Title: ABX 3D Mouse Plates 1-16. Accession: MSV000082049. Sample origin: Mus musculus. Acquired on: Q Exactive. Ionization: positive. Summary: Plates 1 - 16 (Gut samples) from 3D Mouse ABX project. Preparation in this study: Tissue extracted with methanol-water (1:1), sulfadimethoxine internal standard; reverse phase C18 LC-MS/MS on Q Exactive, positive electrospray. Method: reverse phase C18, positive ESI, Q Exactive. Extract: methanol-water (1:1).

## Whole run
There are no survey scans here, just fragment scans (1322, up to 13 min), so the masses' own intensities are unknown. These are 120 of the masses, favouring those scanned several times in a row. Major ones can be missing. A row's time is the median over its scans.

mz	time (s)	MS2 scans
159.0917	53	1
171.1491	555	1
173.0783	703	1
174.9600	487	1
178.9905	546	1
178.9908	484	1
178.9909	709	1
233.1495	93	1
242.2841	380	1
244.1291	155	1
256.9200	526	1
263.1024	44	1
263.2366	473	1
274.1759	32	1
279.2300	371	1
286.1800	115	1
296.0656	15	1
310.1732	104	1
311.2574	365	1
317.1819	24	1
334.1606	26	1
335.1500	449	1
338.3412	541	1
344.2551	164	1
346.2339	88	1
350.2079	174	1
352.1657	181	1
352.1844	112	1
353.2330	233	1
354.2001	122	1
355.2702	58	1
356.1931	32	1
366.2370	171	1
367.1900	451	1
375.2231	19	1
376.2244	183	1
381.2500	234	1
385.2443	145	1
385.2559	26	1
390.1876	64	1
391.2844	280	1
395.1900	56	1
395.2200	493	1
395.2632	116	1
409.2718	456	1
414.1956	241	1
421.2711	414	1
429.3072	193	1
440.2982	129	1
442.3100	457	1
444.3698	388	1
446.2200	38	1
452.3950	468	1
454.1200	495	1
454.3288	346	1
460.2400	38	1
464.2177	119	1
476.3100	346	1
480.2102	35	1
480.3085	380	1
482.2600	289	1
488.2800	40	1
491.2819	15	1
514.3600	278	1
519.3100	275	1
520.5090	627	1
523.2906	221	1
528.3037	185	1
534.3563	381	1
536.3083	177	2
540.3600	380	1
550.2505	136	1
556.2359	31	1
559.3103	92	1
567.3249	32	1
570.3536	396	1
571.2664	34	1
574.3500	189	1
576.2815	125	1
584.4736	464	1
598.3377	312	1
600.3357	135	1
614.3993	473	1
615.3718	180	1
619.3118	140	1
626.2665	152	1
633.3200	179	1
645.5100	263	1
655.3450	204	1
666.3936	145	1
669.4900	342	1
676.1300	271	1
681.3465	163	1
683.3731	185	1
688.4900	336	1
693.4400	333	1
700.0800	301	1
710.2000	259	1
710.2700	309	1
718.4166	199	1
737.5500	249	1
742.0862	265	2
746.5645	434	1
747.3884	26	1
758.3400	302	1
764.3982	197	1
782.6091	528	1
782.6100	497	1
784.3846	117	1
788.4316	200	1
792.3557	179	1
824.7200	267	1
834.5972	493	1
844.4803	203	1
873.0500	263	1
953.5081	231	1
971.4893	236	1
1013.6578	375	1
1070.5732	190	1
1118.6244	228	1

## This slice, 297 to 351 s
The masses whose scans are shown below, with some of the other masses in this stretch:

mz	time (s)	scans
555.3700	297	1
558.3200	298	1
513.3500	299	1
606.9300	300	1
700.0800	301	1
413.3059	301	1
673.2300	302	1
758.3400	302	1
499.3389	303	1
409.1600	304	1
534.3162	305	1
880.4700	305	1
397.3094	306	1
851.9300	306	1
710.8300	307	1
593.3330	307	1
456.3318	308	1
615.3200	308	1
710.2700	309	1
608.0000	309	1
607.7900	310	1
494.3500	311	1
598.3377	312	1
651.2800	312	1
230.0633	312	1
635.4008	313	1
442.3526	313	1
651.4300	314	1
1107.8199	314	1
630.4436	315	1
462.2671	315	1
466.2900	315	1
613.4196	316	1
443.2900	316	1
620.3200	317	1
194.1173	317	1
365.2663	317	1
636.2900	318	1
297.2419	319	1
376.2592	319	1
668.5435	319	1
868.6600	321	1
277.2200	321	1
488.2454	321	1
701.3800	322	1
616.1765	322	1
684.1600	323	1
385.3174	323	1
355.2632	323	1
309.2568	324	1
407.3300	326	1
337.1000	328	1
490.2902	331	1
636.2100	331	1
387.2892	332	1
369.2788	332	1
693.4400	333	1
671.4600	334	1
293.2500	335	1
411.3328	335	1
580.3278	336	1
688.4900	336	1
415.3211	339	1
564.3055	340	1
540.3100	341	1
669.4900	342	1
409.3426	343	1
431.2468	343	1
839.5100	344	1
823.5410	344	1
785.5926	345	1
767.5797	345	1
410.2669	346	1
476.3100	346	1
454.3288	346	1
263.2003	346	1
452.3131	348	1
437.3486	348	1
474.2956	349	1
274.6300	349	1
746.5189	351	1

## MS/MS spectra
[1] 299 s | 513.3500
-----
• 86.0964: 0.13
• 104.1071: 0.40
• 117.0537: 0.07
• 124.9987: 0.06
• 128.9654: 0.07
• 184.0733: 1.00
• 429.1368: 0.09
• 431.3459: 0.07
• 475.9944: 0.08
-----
Small ions: 104.1071 C5H14NO+, 86.0964 C5H12N+. Commonly read as 104.1071 (choline), though other structures fit. No formula scored well. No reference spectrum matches.

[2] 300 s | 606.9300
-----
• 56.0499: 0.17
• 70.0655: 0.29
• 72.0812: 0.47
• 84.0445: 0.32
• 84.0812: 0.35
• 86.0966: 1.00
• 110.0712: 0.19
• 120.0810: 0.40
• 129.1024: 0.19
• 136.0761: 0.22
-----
Small ions: 136.0761 C8H10NO+, 120.0810 C8H10N+, 110.0712 C5H8N3+, 86.0966 C5H12N+, 84.0812 C5H10N+, 84.0445 C4H6NO+, 72.0812 C4H10N+, 70.0655 C4H8N+, 56.0499 C3H6N+. Commonly read as 136.0761 (tyrosine immonium), 120.0810 (phenylalanine immonium), 110.0712 (histidine immonium), though other structures fit. No formula scored well. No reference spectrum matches.

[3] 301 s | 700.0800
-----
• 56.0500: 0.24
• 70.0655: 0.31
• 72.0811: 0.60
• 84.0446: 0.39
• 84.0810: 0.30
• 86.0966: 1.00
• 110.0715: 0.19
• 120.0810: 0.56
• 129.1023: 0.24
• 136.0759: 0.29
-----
Small ions: 136.0759 C8H10NO+, 120.0810 C8H10N+, 110.0715 C5H8N3+, 86.0966 C5H12N+, 84.0810 C5H10N+, 84.0446 C4H6NO+, 72.0811 C4H10N+, 70.0655 C4H8N+, 56.0500 C3H6N+. Commonly read as 136.0759 (tyrosine immonium), 120.0810 (phenylalanine immonium), 110.0715 (histidine immonium), though other structures fit. Tentative formulas, best first: C19H30N3O21S2+ 0.12. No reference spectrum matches.

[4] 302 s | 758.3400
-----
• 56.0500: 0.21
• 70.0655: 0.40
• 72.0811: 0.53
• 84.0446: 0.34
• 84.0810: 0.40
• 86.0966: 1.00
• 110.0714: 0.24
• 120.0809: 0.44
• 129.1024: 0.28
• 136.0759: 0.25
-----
Small ions: 136.0759 C8H10NO+, 120.0809 C8H10N+, 110.0714 C5H8N3+, 86.0966 C5H12N+, 84.0810 C5H10N+, 84.0446 C4H6NO+, 72.0811 C4H10N+, 70.0655 C4H8N+, 56.0500 C3H6N+. Commonly read as 136.0759 (tyrosine immonium), 120.0809 (phenylalanine immonium), 110.0714 (histidine immonium), though other structures fit. Tentative formulas, best first: C41H52N5O5S2+ 0.20. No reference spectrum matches.

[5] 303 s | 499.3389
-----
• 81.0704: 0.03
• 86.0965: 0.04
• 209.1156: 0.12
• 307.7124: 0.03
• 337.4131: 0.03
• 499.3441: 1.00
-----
Small ions: 86.0965 C5H12N+, 81.0704 C6H9+. Commonly read as 86.0965 (leucine or isoleucine immonium), though other structures fit. No formula scored well. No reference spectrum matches.

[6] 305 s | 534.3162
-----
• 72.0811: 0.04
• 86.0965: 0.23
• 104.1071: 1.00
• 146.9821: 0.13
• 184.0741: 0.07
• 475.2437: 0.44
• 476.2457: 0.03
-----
Tentatively the lipid LPC 16:0;O (C24H50NO8P, [M+Na]+).
Peaks: 86.0965 C5H12N+; 104.1071 C5H14NO+; 146.9821 C2H5NaO4P+; 475.2437 C21H41NaO8P+ (loss of C3H9N)

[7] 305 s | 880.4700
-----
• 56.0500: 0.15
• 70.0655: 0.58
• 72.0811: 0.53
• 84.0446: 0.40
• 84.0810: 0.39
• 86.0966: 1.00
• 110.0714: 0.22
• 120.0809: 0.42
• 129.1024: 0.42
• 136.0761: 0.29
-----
Small ions: 136.0761 C8H10NO+, 120.0809 C8H10N+, 110.0714 C5H8N3+, 86.0966 C5H12N+, 84.0810 C5H10N+, 84.0446 C4H6NO+, 72.0811 C4H10N+, 70.0655 C4H8N+, 56.0500 C3H6N+. Commonly read as 136.0761 (tyrosine immonium), 120.0809 (phenylalanine immonium), 110.0714 (histidine immonium), though other structures fit. No formula scored well. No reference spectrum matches.

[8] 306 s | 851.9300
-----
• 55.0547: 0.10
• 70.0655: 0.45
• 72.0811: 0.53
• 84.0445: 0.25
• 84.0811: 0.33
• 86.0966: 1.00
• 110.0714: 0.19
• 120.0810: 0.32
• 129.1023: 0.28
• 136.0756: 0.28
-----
Small ions: 120.0810 C8H10N+, 110.0714 C5H8N3+, 86.0966 C5H12N+, 84.0811 C5H10N+, 84.0445 C4H6NO+, 72.0811 C4H10N+, 70.0655 C4H8N+, 55.0547 C4H7+. Commonly read as 120.0810 (phenylalanine immonium), 110.0714 (histidine immonium), 86.0966 (leucine or isoleucine immonium), though other structures fit. No formula scored well. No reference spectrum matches.

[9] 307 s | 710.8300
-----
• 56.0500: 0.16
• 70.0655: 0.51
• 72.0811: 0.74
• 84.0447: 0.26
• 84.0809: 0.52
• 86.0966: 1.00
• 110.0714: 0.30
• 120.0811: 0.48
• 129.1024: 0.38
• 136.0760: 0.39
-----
Small ions: 136.0760 C8H10NO+, 120.0811 C8H10N+, 110.0714 C5H8N3+, 86.0966 C5H12N+, 84.0809 C5H10N+, 84.0447 C4H6NO+, 72.0811 C4H10N+, 70.0655 C4H8N+, 56.0500 C3H6N+. Commonly read as 136.0760 (tyrosine immonium), 120.0811 (phenylalanine immonium), 110.0714 (histidine immonium), though other structures fit. No formula scored well. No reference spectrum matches.

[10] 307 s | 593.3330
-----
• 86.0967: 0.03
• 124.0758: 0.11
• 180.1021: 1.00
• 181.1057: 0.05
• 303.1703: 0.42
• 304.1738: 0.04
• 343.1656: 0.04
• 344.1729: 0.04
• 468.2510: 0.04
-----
[M+H]+ of C33H44N4O6, probably Urobilinogen, CCC1=C(C)C(Cc2[nH]c(Cc3[nH]c(CC4NC(=O)C(C)=C4CC)c(C)c3CCC(=O)O)c(CCC(=O)O)c2C)NC1=O. Class: Tetrapyrroles and derivatives.
Ranked candidates for C33H44N4O6 [M+H]+: Urobilinogen, CCC1=C(C)C(Cc2[nH]c(Cc3[nH]c(CC4NC(=O)C(C)=C4CC)c(C)c3CCC(=O)O)c(CCC(=O)O)c2C)NC1=O: 0.70; CCC1=C(C)C(Cc2[nH]c(Cc3[nH]c(CC4NC(=O)C(CC)=C4C)c(C)c3CCC(=O)O)c(CCC(=O)O)c2C)NC1=O: 0.06; not listed: 0.24
Peaks: 124.0758 C7H10NO+; 180.1021 C10H14NO2+; 303.1703 C17H23N2O3+; 468.2510 C26H34N3O5+

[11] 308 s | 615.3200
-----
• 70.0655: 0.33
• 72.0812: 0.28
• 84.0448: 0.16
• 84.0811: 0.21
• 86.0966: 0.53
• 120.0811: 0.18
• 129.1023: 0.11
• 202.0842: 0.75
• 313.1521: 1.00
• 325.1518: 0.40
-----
Small ions: 120.0811 C8H10N+, 86.0966 C5H12N+, 84.0811 C5H10N+, 84.0448 C4H6NO+, 72.0812 C4H10N+, 70.0655 C4H8N+. Commonly read as 120.0811 (phenylalanine immonium), 86.0966 (leucine or isoleucine immonium), 84.0811 (lysine or pipecolate immonium), though other structures fit. No formula scored well. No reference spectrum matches.

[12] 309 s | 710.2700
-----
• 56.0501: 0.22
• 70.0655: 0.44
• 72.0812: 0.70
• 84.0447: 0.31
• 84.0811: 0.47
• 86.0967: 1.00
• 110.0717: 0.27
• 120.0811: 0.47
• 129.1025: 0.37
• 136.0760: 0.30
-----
Small ions: 136.0760 C8H10NO+, 120.0811 C8H10N+, 86.0967 C5H12N+, 84.0811 C5H10N+, 84.0447 C4H6NO+, 72.0812 C4H10N+, 70.0655 C4H8N+, 56.0501 C3H6N+. Commonly read as 136.0760 (tyrosine immonium), 120.0811 (phenylalanine immonium), 86.0967 (leucine or isoleucine immonium), though other structures fit. No formula scored well. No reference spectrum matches.

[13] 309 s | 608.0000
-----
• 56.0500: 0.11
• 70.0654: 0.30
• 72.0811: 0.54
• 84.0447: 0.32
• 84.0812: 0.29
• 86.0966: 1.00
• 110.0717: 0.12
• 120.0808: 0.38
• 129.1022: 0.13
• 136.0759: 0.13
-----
Small ions: 136.0759 C8H10NO+, 120.0808 C8H10N+, 86.0966 C5H12N+, 84.0812 C5H10N+, 84.0447 C4H6NO+, 72.0811 C4H10N+, 70.0654 C4H8N+, 56.0500 C3H6N+. Commonly read as 120.0808 (phenylalanine immonium), 86.0966 (leucine or isoleucine immonium), 84.0812 (lysine or pipecolate immonium), though other structures fit. No formula scored well. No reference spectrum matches.

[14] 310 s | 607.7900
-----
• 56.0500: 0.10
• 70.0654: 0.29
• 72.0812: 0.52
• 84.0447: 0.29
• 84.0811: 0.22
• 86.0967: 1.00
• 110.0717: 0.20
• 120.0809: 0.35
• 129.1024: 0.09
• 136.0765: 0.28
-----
Small ions: 136.0765 C8H10NO+, 120.0809 C8H10N+, 86.0967 C5H12N+, 84.0811 C5H10N+, 84.0447 C4H6NO+, 72.0812 C4H10N+, 70.0654 C4H8N+, 56.0500 C3H6N+. Commonly read as 136.0765 (tyrosine immonium), 120.0809 (phenylalanine immonium), 86.0967 (leucine or isoleucine immonium), though other structures fit. No formula scored well. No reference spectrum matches.

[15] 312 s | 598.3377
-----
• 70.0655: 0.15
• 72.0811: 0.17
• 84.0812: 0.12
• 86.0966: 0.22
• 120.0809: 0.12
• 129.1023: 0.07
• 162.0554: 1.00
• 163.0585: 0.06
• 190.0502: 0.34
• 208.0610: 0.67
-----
Small ions: 120.0809 C8H10N+, 86.0966 C5H12N+, 84.0812 C5H10N+, 72.0811 C4H10N+, 70.0655 C4H8N+. Commonly read as 86.0966 (leucine or isoleucine immonium), 70.0655 (proline immonium), though other structures fit. No formula scored well. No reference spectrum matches.

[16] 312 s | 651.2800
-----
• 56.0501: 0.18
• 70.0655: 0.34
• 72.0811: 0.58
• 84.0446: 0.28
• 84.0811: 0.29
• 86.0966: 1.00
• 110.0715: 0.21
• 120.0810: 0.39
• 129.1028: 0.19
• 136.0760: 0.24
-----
Small ions: 136.0760 C8H10NO+, 120.0810 C8H10N+, 110.0715 C5H8N3+, 86.0966 C5H12N+, 84.0811 C5H10N+, 84.0446 C4H6NO+, 72.0811 C4H10N+, 70.0655 C4H8N+, 56.0501 C3H6N+. Commonly read as 136.0760 (tyrosine immonium), 120.0810 (phenylalanine immonium), 110.0715 (histidine immonium), though other structures fit. No formula scored well. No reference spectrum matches.

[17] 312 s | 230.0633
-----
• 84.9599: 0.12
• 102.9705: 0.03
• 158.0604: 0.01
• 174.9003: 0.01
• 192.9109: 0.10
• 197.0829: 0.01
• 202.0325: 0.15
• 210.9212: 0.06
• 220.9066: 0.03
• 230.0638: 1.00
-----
Neutral losses: C2H4 to 202.0325. No formula scored well. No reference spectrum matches.

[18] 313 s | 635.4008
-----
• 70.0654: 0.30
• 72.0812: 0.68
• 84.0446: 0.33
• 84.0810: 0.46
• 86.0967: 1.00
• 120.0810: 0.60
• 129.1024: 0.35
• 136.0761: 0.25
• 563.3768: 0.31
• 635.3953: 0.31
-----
Small ions: 136.0761 C8H10NO+, 120.0810 C8H10N+, 86.0967 C5H12N+, 84.0810 C5H10N+, 84.0446 C4H6NO+, 72.0812 C4H10N+, 70.0654 C4H8N+. Commonly read as 136.0761 (tyrosine immonium), 120.0810 (phenylalanine immonium), 86.0967 (leucine or isoleucine immonium), though other structures fit. Tentative formulas, best first: C33H55N4O8+ 0.11. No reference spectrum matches.

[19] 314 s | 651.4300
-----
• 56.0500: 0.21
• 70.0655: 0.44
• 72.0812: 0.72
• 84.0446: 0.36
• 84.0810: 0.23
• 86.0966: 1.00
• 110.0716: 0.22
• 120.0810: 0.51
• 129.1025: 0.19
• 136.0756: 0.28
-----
Small ions: 120.0810 C8H10N+, 110.0716 C5H8N3+, 86.0966 C5H12N+, 84.0810 C5H10N+, 84.0446 C4H6NO+, 72.0812 C4H10N+, 70.0655 C4H8N+, 56.0500 C3H6N+. Commonly read as 120.0810 (phenylalanine immonium), 110.0716 (histidine immonium), 86.0966 (leucine or isoleucine immonium), though other structures fit. No formula scored well. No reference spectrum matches.

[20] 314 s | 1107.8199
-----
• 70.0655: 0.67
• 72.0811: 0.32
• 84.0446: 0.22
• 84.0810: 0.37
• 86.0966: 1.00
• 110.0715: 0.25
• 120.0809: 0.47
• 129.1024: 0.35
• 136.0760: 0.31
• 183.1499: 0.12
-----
Small ions: 136.0760 C8H10NO+, 120.0809 C8H10N+, 110.0715 C5H8N3+, 86.0966 C5H12N+, 84.0810 C5H10N+, 84.0446 C4H6NO+, 72.0811 C4H10N+, 70.0655 C4H8N+. Commonly read as 136.0760 (tyrosine immonium), 120.0809 (phenylalanine immonium), 110.0715 (histidine immonium), though other structures fit. No formula scored well. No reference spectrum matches.

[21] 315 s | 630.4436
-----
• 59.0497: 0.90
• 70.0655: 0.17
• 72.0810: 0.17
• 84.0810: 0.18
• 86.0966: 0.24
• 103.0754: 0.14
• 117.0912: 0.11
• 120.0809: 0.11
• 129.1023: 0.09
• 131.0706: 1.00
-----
Tentative composition C30H64NO12+.
Peaks: 59.0497 C3H7O+; 103.0754 C5H11O2+; 117.0912 C6H13O2+; 131.0706 C6H11O3+

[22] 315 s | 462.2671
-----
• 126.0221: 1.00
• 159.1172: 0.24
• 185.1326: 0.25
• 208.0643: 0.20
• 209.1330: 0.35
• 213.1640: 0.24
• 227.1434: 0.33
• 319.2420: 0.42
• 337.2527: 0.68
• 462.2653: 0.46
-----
Tentative composition C26H40NO4S+.
Peaks: 126.0221 C2H8NO3S+; 159.1172 C12H15+; 185.1326 C14H17+; 208.0643 C7H14NO4S+; 209.1330 C16H17+; 213.1640 C16H21+; 227.1434 C16H19O+; 319.2420 C24H31+; 337.2527 C24H33O+; 462.2653 C26H40NO4S+ precursor

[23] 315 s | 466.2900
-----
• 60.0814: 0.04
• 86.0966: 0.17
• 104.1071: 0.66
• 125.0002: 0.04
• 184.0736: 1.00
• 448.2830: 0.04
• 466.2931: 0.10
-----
Likely formula C22H44NO7P ([M+H]+, ion C22H45NO7P+).
Peaks: 86.0966 C5H12N+; 104.1071 C5H14NO+; 184.0736 C5H15NO4P+; 466.2931 C22H45NO7P+ precursor

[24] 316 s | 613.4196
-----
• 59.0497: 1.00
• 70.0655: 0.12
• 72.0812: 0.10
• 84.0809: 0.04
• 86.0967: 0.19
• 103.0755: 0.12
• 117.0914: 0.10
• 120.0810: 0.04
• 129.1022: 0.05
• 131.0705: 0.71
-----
Small ions: 131.0705 C6H11O3+, 117.0914 C6H13O2+, 103.0755 C5H11O2+, 86.0967 C5H12N+, 72.0812 C4H10N+, 70.0655 C4H8N+, 59.0497 C3H7O+. Commonly read as 86.0967 (leucine or isoleucine immonium), though other structures fit. Tentative formulas, best first: C36H57N2O6+ 0.10. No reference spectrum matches.

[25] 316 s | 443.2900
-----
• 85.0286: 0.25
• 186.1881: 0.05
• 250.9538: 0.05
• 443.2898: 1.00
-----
Tentative composition C26H39N2O4+.
Peaks: 85.0286 C4H5O2+; 443.2898 C26H39N2O4+ precursor

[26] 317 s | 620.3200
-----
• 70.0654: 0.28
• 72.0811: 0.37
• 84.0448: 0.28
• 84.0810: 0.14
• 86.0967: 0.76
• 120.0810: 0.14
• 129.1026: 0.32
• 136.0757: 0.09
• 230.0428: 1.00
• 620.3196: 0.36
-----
Small ions: 136.0757 C8H10NO+, 120.0810 C8H10N+, 86.0967 C5H12N+, 84.0810 C5H10N+, 84.0448 C4H6NO+, 72.0811 C4H10N+, 70.0654 C4H8N+. Commonly read as 86.0967 (leucine or isoleucine immonium), 84.0448 (glutamate or glutamine fragment), 70.0654 (proline immonium), though other structures fit. No formula scored well. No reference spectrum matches.

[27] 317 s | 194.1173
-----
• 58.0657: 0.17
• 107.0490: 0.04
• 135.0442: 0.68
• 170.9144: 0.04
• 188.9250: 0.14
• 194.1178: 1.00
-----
Tentatively (4-carboxyphenyl)methyl-trimethylazanium, C[N+](C)(C)Cc1ccc(C(=O)O)cc1 or a related isomer (C11H16NO2, [M]+).
Ranked candidates for C11H16NO2 [M]+: (4-carboxyphenyl)methyl-trimethylazanium, C[N+](C)(C)Cc1ccc(C(=O)O)cc1: 0.39; (3-carboxyphenyl)methyl-trimethylazanium, C[N+](C)(C)Cc1cccc(C(=O)O)c1: 0.03; not listed: 0.58
Peaks: 58.0657 C3H8N+; 107.0490 C7H7O+ (loss of C4H9NO); 135.0442 C8H7O2+ (loss of C3H9N); 194.1178 C11H16NO2+ precursor

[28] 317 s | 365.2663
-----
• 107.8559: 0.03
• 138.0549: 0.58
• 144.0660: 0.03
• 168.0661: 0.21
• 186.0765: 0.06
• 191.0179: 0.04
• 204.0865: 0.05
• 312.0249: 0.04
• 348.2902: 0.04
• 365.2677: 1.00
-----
Small ions: 144.0660 C6H10NO3+. No formula scored well. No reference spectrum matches.

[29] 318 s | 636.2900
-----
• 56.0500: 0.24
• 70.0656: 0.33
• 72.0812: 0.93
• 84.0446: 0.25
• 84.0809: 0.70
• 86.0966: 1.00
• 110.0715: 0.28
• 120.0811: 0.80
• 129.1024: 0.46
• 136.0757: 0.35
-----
Small ions: 136.0757 C8H10NO+, 120.0811 C8H10N+, 110.0715 C5H8N3+, 86.0966 C5H12N+, 84.0809 C5H10N+, 84.0446 C4H6NO+, 72.0812 C4H10N+, 70.0656 C4H8N+, 56.0500 C3H6N+. Commonly read as 136.0757 (tyrosine immonium), 120.0811 (phenylalanine immonium), 110.0715 (histidine immonium), though other structures fit. No formula scored well. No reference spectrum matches.

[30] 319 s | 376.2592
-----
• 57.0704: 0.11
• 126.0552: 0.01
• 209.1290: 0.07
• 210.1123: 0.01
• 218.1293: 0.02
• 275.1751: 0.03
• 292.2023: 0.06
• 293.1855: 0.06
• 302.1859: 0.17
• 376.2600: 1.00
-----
[M+H]+ of C21H33N3O3, probably CC(C)(C)C(=O)Nc1cc(NC(=O)C(C)(C)C)cc(NC(=O)C(C)(C)C)c1.
Ranked candidates for C21H33N3O3 [M+H]+: CC(C)(C)C(=O)Nc1cc(NC(=O)C(C)(C)C)cc(NC(=O)C(C)(C)C)c1: 0.74; not listed: 0.26
Peaks: 57.0704 C4H9+ (piece *C(C)(C)C); 126.0552 C6H8NO2+; 209.1290 C11H17N2O2+; 210.1123 C11H16NO3+; 218.1293 C12H16N3O+; 275.1751 C16H23N2O2+ (piece *c1cc(NC(=O)C(C)(C)C)cc(NC(=O)C(C)(C)C)c1); 292.2023 C16H26N3O2+ (piece *Nc1cc(NC(=O)C(C)(C)C)cc(NC(=O)C(C)(C)C)c1); 293.1855 C16H25N2O3+ (loss of C5H9N); 302.1859 C17H24N3O2+ (loss of C4H10O); 376.2600 C21H34N3O3+ precursor

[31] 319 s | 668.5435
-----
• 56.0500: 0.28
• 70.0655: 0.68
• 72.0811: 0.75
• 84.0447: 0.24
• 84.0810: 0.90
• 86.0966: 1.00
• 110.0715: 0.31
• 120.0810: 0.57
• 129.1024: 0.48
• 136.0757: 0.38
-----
Small ions: 136.0757 C8H10NO+, 120.0810 C8H10N+, 110.0715 C5H8N3+, 86.0966 C5H12N+, 84.0810 C5H10N+, 84.0447 C4H6NO+, 72.0811 C4H10N+, 70.0655 C4H8N+, 56.0500 C3H6N+. Commonly read as 136.0757 (tyrosine immonium), 120.0810 (phenylalanine immonium), 110.0715 (histidine immonium), though other structures fit. No formula scored well. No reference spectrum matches.

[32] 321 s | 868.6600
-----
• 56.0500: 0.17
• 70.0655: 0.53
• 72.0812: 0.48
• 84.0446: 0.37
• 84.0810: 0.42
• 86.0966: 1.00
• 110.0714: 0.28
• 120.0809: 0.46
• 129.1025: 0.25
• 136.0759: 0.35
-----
Small ions: 136.0759 C8H10NO+, 120.0809 C8H10N+, 110.0714 C5H8N3+, 86.0966 C5H12N+, 84.0810 C5H10N+, 84.0446 C4H6NO+, 72.0812 C4H10N+, 70.0655 C4H8N+, 56.0500 C3H6N+. Commonly read as 136.0759 (tyrosine immonium), 120.0809 (phenylalanine immonium), 110.0714 (histidine immonium), though other structures fit. No formula scored well. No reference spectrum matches.

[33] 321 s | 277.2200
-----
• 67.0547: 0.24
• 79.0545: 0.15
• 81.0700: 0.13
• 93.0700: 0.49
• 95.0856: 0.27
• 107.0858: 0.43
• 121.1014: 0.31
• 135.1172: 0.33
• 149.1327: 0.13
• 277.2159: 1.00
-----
Small ions: 67.0547 C5H7+. Tentative formulas, best first: C15H33O2S+ 0.14. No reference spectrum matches.

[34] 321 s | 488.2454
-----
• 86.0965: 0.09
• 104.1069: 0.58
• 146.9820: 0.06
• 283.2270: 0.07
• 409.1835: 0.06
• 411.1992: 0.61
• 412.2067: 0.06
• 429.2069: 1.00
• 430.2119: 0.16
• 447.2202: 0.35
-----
Small ions: 104.1069 C5H14NO+, 86.0965 C5H12N+. Commonly read as 104.1069 (choline), though other structures fit. No formula scored well. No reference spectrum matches.

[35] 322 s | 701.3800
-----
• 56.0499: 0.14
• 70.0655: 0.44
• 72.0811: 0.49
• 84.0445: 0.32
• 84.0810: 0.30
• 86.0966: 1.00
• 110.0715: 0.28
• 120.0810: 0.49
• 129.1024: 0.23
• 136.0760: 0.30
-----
Small ions: 136.0760 C8H10NO+, 120.0810 C8H10N+, 110.0715 C5H8N3+, 86.0966 C5H12N+, 84.0810 C5H10N+, 84.0445 C4H6NO+, 72.0811 C4H10N+, 70.0655 C4H8N+, 56.0499 C3H6N+. Commonly read as 136.0760 (tyrosine immonium), 120.0810 (phenylalanine immonium), 110.0715 (histidine immonium), though other structures fit. No formula scored well. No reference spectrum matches.

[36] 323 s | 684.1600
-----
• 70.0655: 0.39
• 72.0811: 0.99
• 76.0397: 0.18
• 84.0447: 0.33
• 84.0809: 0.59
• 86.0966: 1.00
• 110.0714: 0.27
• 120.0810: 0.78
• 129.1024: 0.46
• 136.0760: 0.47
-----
Small ions: 136.0760 C8H10NO+, 120.0810 C8H10N+, 110.0714 C5H8N3+, 86.0966 C5H12N+, 84.0809 C5H10N+, 84.0447 C4H6NO+, 76.0397 C2H6NO2+, 72.0811 C4H10N+, 70.0655 C4H8N+. Commonly read as 136.0760 (tyrosine immonium), 120.0810 (phenylalanine immonium), 110.0714 (histidine immonium), though other structures fit. No formula scored well. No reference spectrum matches.

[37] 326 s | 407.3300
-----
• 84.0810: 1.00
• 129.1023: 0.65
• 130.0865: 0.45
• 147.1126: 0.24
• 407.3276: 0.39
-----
Small ions: 147.1126 C6H15N2O2+, 130.0865 C6H12NO2+, 84.0810 C5H10N+. Commonly read as 84.0810 (lysine or pipecolate immonium), though other structures fit. No formula scored well. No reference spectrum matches.

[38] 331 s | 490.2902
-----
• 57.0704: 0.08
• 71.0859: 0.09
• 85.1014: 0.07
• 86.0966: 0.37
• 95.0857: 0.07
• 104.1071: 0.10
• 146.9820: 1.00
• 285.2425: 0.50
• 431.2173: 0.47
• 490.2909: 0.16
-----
Tentatively the lipid LPC 14:0 (C22H46NO7P, [M+Na]+).
Peaks: 57.0704 C4H9+; 71.0859 C5H11+; 85.1014 C6H13+; 86.0966 C5H12N+; 95.0857 C7H11+; 104.1071 C5H14NO+; 146.9820 C2H5NaO4P+; 285.2425 C17H33O3+; 431.2173 C19H37NaO7P+ (loss of C3H9N); 490.2909 C22H46NNaO7P+ precursor

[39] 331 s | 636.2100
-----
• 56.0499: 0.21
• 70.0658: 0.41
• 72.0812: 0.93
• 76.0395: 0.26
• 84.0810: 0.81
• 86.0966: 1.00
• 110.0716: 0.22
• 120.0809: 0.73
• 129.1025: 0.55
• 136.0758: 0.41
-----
Small ions: 136.0758 C8H10NO+, 120.0809 C8H10N+, 110.0716 C5H8N3+, 86.0966 C5H12N+, 84.0810 C5H10N+, 76.0395 C2H6NO2+, 72.0812 C4H10N+, 70.0658 C4H8N+, 56.0499 C3H6N+. Commonly read as 136.0758 (tyrosine immonium), 120.0809 (phenylalanine immonium), 110.0716 (histidine immonium), though other structures fit. Tentative formulas, best first: C32H35N3O9P+ 0.12. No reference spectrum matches.

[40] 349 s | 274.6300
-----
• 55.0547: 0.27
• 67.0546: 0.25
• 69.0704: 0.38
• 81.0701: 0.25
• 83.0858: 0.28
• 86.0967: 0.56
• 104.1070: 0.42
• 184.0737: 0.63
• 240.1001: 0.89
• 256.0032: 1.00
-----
Small ions: 69.0704 C5H9+, 67.0546 C5H7+, 55.0547 C4H7+. No formula scored well. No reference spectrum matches.

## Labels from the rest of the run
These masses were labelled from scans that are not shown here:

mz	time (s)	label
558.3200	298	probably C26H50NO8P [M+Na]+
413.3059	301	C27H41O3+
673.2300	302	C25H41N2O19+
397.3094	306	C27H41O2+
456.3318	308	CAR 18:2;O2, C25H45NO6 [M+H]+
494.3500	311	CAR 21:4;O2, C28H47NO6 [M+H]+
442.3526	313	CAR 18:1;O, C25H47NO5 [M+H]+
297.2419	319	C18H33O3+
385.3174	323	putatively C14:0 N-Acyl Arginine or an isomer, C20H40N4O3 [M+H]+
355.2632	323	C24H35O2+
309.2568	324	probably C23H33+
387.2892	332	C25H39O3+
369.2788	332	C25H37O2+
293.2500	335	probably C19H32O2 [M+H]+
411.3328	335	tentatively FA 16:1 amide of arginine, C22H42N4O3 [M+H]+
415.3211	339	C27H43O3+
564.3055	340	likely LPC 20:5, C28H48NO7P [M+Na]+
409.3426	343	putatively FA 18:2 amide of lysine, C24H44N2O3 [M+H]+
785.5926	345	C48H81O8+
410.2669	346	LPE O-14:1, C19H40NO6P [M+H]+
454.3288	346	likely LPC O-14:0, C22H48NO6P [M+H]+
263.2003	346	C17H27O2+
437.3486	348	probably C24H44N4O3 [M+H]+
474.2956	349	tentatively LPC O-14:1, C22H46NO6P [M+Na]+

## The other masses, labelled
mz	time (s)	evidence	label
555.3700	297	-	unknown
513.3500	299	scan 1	unknown
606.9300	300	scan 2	unknown
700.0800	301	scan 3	unknown
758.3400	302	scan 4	unknown
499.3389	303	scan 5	unknown
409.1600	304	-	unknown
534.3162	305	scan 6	tentatively LPC 16:0;O, C24H50NO8P [M+Na]+
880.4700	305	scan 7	unknown
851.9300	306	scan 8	unknown
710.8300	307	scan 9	unknown
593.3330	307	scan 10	likely Urobilinogen, C33H44N4O6 [M+H]+
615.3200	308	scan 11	unknown
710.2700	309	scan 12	unknown
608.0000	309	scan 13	unknown
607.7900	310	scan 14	unknown
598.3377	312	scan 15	unknown
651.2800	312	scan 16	unknown
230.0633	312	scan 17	unknown
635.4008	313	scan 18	unknown
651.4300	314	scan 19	unknown
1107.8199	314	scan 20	unknown
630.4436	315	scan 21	tentatively C30H64NO12+
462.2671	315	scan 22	tentatively C26H40NO4S+
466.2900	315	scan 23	probably C22H44NO7P [M+H]+
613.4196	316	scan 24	unknown
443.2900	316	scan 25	tentatively C26H39N2O4+
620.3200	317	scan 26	unknown
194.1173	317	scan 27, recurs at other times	tentatively (4-carboxyphenyl)methyl-trimethylazanium or an isomer, C11H16NO2 [M]+, usually a lab contaminant (perhaps background, or a peak's tail)
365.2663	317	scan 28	unknown
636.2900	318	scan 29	unknown
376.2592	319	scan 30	likely CC(C)(C)C(=O)Nc1cc(NC(=O)C(C)(C)C)cc(NC(=O)C(C)(C)C)c1, C21H33N3O3 [M+H]+, usually a lab contaminant
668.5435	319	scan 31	unknown
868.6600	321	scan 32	unknown
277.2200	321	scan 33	unknown
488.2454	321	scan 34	unknown
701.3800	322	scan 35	unknown
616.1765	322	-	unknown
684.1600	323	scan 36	unknown
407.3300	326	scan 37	unknown
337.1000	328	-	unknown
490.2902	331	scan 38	tentatively LPC 14:0, C22H46NO7P [M+Na]+
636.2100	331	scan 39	unknown
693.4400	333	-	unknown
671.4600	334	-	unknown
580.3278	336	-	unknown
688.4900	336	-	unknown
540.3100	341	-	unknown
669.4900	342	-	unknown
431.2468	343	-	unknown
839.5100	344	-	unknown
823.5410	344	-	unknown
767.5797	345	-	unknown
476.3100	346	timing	probably [M+Na]+ of the molecule that gives 454.3288 (likely LPC O-14:0)
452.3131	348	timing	probably [M+H]+ of the molecule that gives 474.2956 (tentatively LPC O-14:1)
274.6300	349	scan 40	unknown
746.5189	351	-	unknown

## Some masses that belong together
- At 346 s, 2 masses probably come from one molecule, likely LPC O-14:0 (C22H48NO6P): 454.3288 [M+H]+ and 476.3100 [M+Na]+.
- At 349 s, 2 masses probably come from one molecule, tentatively LPC O-14:1 (C22H46NO6P): 474.2956 [M+Na]+ and 452.3131 [M+H]+.